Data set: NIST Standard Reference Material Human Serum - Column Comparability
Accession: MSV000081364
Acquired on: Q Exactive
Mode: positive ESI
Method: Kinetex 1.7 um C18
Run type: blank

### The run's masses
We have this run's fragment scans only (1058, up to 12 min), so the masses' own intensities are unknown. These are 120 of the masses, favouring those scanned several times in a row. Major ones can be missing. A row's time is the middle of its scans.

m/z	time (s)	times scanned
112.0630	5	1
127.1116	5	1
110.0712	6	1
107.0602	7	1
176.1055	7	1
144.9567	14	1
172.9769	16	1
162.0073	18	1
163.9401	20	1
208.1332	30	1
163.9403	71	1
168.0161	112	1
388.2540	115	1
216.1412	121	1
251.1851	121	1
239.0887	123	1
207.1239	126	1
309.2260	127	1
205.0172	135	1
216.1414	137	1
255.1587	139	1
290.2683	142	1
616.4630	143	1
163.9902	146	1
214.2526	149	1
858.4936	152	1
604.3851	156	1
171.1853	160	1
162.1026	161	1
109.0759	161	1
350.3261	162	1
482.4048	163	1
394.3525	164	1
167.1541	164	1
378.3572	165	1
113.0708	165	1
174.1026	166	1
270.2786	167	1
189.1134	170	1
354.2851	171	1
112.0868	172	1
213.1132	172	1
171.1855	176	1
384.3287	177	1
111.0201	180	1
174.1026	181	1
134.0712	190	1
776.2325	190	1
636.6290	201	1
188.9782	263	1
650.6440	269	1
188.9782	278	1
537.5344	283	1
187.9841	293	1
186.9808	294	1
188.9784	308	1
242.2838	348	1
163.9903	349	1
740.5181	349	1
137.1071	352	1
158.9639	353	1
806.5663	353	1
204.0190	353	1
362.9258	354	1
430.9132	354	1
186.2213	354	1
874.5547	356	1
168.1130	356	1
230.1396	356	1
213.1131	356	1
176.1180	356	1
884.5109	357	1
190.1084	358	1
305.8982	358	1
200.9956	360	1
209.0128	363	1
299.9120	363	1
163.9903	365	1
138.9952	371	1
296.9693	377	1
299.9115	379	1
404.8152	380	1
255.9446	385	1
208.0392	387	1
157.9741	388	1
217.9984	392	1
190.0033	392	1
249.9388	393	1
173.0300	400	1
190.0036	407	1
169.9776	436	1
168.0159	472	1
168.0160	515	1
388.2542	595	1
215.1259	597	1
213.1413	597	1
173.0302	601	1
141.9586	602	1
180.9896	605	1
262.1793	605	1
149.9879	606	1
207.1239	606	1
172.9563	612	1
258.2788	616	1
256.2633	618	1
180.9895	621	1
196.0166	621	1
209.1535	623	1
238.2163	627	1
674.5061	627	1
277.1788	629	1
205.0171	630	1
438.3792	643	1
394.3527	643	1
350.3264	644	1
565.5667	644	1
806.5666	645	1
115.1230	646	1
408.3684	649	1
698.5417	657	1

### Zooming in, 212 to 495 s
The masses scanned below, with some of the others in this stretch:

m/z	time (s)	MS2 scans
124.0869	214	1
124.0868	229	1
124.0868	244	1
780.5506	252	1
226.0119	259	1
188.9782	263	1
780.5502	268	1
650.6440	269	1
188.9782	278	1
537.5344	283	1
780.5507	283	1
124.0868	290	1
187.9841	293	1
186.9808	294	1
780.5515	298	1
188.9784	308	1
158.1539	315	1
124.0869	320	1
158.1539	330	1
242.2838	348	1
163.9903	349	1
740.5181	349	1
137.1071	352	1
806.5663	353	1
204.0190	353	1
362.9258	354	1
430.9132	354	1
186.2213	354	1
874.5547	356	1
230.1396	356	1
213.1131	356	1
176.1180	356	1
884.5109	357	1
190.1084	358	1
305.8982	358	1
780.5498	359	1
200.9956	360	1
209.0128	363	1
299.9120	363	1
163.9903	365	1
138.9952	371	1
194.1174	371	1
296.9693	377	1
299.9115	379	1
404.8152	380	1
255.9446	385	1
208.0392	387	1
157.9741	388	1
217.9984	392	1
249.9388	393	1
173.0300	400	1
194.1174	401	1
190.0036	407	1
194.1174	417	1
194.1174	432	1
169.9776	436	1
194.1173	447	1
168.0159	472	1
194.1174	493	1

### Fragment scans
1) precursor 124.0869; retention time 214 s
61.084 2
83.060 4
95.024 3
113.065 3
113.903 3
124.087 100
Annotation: Composition C6H10N3+; not identified further.

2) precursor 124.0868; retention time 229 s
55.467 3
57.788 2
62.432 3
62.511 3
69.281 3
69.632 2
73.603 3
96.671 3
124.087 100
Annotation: Composition C6H10N3+; not identified further. This scan alone may not settle the call.

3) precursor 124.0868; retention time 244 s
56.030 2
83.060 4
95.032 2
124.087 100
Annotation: Composition C6H10N3+; not identified further. Estimated probability 0.99.
Annotated peaks: 83.060 C4H7N2+ loss of C2H3N; 124.087 precursor

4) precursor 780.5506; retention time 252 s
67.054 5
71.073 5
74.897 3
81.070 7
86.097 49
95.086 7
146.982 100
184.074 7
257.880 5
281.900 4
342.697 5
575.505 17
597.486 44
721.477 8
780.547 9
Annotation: Likely formula C42H80NO8P ([M+Na]+, ion C42H80NNaO8P+). Estimated probability 0.98.
Annotated peaks: 67.054 C5H7+; 81.070 C6H9+; 86.097 C5H12N+; 95.086 C7H11+; 146.982 C2H5NaO4P+; 575.505 C37H67O4+; 721.477 C39H71NaO8P+ loss of C3H9N; 780.547 precursor

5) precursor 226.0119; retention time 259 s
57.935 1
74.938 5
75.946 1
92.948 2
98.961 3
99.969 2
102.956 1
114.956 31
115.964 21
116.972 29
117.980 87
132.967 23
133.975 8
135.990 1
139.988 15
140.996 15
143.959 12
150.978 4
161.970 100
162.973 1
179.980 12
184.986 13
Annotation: Reads as inorganic or metal-containing ion. Estimated probability 0.80.

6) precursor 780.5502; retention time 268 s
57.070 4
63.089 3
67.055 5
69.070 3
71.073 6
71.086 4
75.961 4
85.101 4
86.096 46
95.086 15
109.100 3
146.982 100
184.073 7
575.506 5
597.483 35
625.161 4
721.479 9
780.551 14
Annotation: Likely formula C42H80NO8P ([M+Na]+, ion C42H80NNaO8P+). Estimated probability 0.97.
Annotated peaks: 57.070 C4H9+; 67.055 C5H7+; 71.086 C5H11+; 85.101 C6H13+; 86.096 C5H12N+; 95.086 C7H11+; 146.982 C2H5NaO4P+; 721.479 C39H71NaO8P+ loss of C3H9N; 780.551 precursor

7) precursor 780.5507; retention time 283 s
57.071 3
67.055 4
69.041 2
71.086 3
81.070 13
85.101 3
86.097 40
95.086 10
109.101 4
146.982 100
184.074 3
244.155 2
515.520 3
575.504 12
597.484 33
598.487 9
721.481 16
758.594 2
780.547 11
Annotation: Likely formula C42H80NO8P ([M+Na]+, ion C42H80NNaO8P+). Estimated probability 0.98.
Annotated peaks: 67.055 C5H7+; 81.070 C6H9+; 86.097 C5H12N+; 95.086 C7H11+; 146.982 C2H5NaO4P+; 575.504 C37H67O4+; 780.547 precursor

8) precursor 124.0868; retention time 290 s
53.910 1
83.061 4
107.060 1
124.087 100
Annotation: Composition C6H10N3+; not identified further. Estimated probability 1.00.
Annotated peaks: 83.061 C4H7N2+ loss of C2H3N; 107.060 C6H7N2+ loss of NH3; 124.087 precursor

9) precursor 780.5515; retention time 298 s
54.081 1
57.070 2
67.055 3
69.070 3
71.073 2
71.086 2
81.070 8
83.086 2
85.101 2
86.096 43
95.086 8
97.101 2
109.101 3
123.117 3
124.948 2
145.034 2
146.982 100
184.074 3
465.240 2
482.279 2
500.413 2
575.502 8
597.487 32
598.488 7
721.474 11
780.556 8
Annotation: Likely formula C42H80NO8P ([M+Na]+, ion C42H80NNaO8P+). Estimated probability 0.97. Likely class: Glycerophospholipids.
Annotated peaks: 81.070 C6H9+; 86.096 C5H12N+; 95.086 C7H11+; 146.982 C2H5NaO4P+; 780.556 precursor

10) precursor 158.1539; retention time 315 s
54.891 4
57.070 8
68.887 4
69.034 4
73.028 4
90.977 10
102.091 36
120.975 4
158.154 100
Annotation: Likely formula C9H19NO ([M+H]+, ion C9H20NO+). Estimated probability 0.95.
Annotated peaks: 57.070 C4H9+; 69.034 C4H5O+; 102.091 C5H12NO+ loss of C4H8; 158.154 precursor

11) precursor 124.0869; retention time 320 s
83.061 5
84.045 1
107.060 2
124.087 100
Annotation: Composition C6H10N3+; not identified further. Estimated probability 1.00.
Annotated peaks: 83.061 C4H7N2+ loss of C2H3N; 107.060 C6H7N2+ loss of NH3; 124.087 precursor

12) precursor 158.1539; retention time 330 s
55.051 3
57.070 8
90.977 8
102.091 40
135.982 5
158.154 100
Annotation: Likely formula C9H19NO ([M+H]+, ion C9H20NO+). Estimated probability 0.93.
Annotated peaks: 57.070 C4H9+; 102.091 C5H12NO+ loss of C4H8; 158.154 precursor

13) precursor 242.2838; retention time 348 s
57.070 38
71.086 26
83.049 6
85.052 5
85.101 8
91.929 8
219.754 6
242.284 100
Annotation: Composition C16H36N+; not identified further. Estimated probability 1.00. Likely class: Organonitrogen compounds.
Annotated peaks: 57.070 C4H9+; 71.086 C5H11+; 85.101 C6H13+; 242.284 precursor

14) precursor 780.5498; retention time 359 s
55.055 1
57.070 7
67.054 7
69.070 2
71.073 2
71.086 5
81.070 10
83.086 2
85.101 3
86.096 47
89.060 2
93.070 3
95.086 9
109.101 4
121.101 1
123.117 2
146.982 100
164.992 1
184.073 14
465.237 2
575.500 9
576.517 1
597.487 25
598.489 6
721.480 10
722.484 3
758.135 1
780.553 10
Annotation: Likely formula C42H80NO8P ([M+Na]+, ion C42H80NNaO8P+). Estimated probability 0.97.
Annotated peaks: 57.070 C4H9+; 67.054 C5H7+; 71.086 C5H11+; 81.070 C6H9+; 86.096 C5H12N+; 95.086 C7H11+; 109.101 C8H13+; 146.982 C2H5NaO4P+; 575.500 C35H68NaO4+; 721.480 C39H71NaO8P+ loss of C3H9N; 780.553 precursor

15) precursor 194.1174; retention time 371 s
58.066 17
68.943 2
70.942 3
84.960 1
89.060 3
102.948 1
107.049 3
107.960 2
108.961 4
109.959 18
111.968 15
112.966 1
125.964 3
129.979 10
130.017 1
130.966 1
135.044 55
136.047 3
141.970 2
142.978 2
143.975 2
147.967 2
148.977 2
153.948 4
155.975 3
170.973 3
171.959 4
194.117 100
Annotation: Composition C11H16NO2+; not identified further. Estimated probability 0.98.
Annotated peaks: 58.066 C3H8N+; 107.049 C7H7O+ loss of C4H9NO; 135.044 C8H7O2+ loss of C3H9N; 194.117 precursor
Candidates for C11H16NO2 [M]+, with the chance of each: 21% (4-carboxyphenyl)methyl-trimethylazanium, C[N+](C)(C)Cc1ccc(C(=O)O)cc1; 79% none of these

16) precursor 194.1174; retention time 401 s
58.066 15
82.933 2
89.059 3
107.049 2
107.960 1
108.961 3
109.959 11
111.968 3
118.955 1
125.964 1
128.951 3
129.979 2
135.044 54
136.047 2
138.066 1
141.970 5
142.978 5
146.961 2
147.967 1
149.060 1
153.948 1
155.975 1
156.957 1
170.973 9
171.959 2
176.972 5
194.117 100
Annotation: Composition C11H16NO2+; not identified further. Estimated probability 0.99.
Annotated peaks: 58.066 C3H8N+; 107.049 C7H7O+ loss of C4H9NO; 135.044 C8H7O2+ loss of C3H9N; 194.117 precursor
Candidates, with the chance of each: 6% 4-[2-(methylamino)propyl]benzoic acid, CNC(C)Cc1ccc(C(=O)O)cc1 as [M+H]+; 6% 3,4-Methylenedioxy-N-methylamphetamine (MDMA), CNC(C)Cc1ccc2c(c1)OCO2 as [M+H]+; 5% (4-carboxyphenyl)methyl-trimethylazanium, C[N+](C)(C)Cc1ccc(C(=O)O)cc1 as [M]+; 83% none of these

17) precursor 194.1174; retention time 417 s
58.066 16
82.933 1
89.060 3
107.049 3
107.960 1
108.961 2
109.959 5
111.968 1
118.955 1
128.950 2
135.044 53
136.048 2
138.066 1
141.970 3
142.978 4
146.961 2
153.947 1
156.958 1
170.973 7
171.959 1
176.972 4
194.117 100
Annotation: Composition C11H16NO2+; not identified further. Estimated probability 0.99.
Annotated peaks: 58.066 C3H8N+; 107.049 C7H7O+ loss of C4H9NO; 135.044 C8H7O2+ loss of C3H9N; 194.117 precursor
Candidates, with the chance of each: 6% 4-[2-(methylamino)propyl]benzoic acid, CNC(C)Cc1ccc(C(=O)O)cc1 as [M+H]+; 6% 3,4-Methylenedioxy-N-methylamphetamine (MDMA), CNC(C)Cc1ccc2c(c1)OCO2 as [M+H]+; 5% (4-carboxyphenyl)methyl-trimethylazanium, C[N+](C)(C)Cc1ccc(C(=O)O)cc1 as [M]+; 83% none of these

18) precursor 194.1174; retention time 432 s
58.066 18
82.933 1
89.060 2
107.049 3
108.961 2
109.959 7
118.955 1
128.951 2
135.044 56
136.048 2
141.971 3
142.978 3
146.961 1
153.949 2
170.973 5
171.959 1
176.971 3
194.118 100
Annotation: Composition C11H16NO2+; not identified further. Estimated probability 0.99.
Annotated peaks: 58.066 C3H8N+; 107.049 C7H7O+ loss of C4H9NO; 135.044 C8H7O2+ loss of C3H9N; 194.118 precursor
Candidates, with the chance of each: 6% 4-[2-(methylamino)propyl]benzoic acid, CNC(C)Cc1ccc(C(=O)O)cc1 as [M+H]+; 6% 3,4-Methylenedioxy-N-methylamphetamine (MDMA), CNC(C)Cc1ccc2c(c1)OCO2 as [M+H]+; 5% (4-carboxyphenyl)methyl-trimethylazanium, C[N+](C)(C)Cc1ccc(C(=O)O)cc1 as [M]+; 83% none of these

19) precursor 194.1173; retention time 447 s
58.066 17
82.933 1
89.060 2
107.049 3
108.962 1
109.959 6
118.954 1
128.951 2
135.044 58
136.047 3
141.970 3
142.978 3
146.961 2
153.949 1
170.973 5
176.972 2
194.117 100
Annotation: Composition C11H16NO2+; not identified further. Estimated probability 0.99.
Annotated peaks: 58.066 C3H8N+; 107.049 C7H7O+ loss of C4H9NO; 135.044 C8H7O2+ loss of C3H9N; 194.117 precursor
Candidates, with the chance of each: 6% 4-[2-(methylamino)propyl]benzoic acid, CNC(C)Cc1ccc(C(=O)O)cc1 as [M+H]+; 6% 3,4-Methylenedioxy-N-methylamphetamine (MDMA), CNC(C)Cc1ccc2c(c1)OCO2 as [M+H]+; 5% (4-carboxyphenyl)methyl-trimethylazanium, C[N+](C)(C)Cc1ccc(C(=O)O)cc1 as [M]+; 83% none of these

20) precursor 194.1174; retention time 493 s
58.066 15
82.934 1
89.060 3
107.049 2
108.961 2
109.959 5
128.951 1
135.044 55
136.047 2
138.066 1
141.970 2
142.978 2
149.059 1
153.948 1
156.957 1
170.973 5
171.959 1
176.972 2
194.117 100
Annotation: Composition C11H16NO2+; not identified further. Estimated probability 0.99.
Annotated peaks: 58.066 C3H8N+; 107.049 C7H7O+ loss of C4H9NO; 135.044 C8H7O2+ loss of C3H9N; 194.117 precursor
Candidates, with the chance of each: 6% 4-[2-(methylamino)propyl]benzoic acid, CNC(C)Cc1ccc(C(=O)O)cc1 as [M+H]+; 6% 3,4-Methylenedioxy-N-methylamphetamine (MDMA), CNC(C)Cc1ccc2c(c1)OCO2 as [M+H]+; 5% (4-carboxyphenyl)methyl-trimethylazanium, C[N+](C)(C)Cc1ccc(C(=O)O)cc1 as [M]+; 83% none of these

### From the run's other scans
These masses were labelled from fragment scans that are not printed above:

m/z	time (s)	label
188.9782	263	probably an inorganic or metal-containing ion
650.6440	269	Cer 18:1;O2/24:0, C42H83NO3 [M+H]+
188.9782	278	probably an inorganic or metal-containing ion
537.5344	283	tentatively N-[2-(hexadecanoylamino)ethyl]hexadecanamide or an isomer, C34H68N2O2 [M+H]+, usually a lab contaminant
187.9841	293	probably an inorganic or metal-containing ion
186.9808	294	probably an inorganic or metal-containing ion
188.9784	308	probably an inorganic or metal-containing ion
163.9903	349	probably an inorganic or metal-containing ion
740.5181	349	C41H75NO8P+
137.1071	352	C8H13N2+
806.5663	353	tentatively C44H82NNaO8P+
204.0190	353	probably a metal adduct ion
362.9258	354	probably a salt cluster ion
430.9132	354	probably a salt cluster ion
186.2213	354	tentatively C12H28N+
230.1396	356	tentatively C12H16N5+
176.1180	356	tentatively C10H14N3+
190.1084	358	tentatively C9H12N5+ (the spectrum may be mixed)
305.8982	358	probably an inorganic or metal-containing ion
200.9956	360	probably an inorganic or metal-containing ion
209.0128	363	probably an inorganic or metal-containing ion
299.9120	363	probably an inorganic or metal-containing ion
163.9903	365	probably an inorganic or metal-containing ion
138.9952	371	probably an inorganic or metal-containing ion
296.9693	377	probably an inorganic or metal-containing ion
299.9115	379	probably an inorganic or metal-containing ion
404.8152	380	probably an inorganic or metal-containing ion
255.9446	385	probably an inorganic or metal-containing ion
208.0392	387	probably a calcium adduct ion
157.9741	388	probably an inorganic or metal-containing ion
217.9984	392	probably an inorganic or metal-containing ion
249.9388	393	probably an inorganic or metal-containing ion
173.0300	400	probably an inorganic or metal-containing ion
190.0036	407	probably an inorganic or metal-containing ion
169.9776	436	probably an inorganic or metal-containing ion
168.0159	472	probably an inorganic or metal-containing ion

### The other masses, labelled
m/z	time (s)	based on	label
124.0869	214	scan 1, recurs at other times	probably C6H10N3+ (perhaps background, or a peak's tail)
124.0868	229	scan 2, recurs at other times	probably C6H10N3+ (perhaps background, or a peak's tail)
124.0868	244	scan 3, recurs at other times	C6H10N3+ (perhaps background, or a peak's tail)
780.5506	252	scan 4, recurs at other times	probably C42H80NO8P [M+Na]+ (perhaps background, or a peak's tail)
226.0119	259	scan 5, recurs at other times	probably an inorganic or metal-containing ion (perhaps background, or a peak's tail)
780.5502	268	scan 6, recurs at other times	probably C42H80NO8P [M+Na]+ (perhaps background, or a peak's tail)
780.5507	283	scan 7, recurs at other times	probably C42H80NO8P [M+Na]+ (perhaps background, or a peak's tail)
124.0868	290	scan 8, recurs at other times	C6H10N3+ (perhaps background, or a peak's tail)
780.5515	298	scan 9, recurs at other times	probably C42H80NO8P [M+Na]+ (perhaps background, or a peak's tail)
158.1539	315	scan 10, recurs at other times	probably C9H19NO [M+H]+ (perhaps background, or a peak's tail)
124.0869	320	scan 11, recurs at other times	C6H10N3+ (perhaps background, or a peak's tail)
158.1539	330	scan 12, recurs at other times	probably C9H19NO [M+H]+ (perhaps background, or a peak's tail)
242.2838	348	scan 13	C16H36N+
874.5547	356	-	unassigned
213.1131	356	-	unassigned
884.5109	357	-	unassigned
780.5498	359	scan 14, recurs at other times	probably C42H80NO8P [M+Na]+ (perhaps background, or a peak's tail)
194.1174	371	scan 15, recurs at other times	C11H16NO2+ (perhaps background, or a peak's tail)
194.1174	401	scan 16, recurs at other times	C11H16NO2+ (perhaps background, or a peak's tail)
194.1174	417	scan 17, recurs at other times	C11H16NO2+ (perhaps background, or a peak's tail)
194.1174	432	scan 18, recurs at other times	C11H16NO2+ (perhaps background, or a peak's tail)
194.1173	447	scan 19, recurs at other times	C11H16NO2+ (perhaps background, or a peak's tail)
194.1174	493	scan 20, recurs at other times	C11H16NO2+ (perhaps background, or a peak's tail)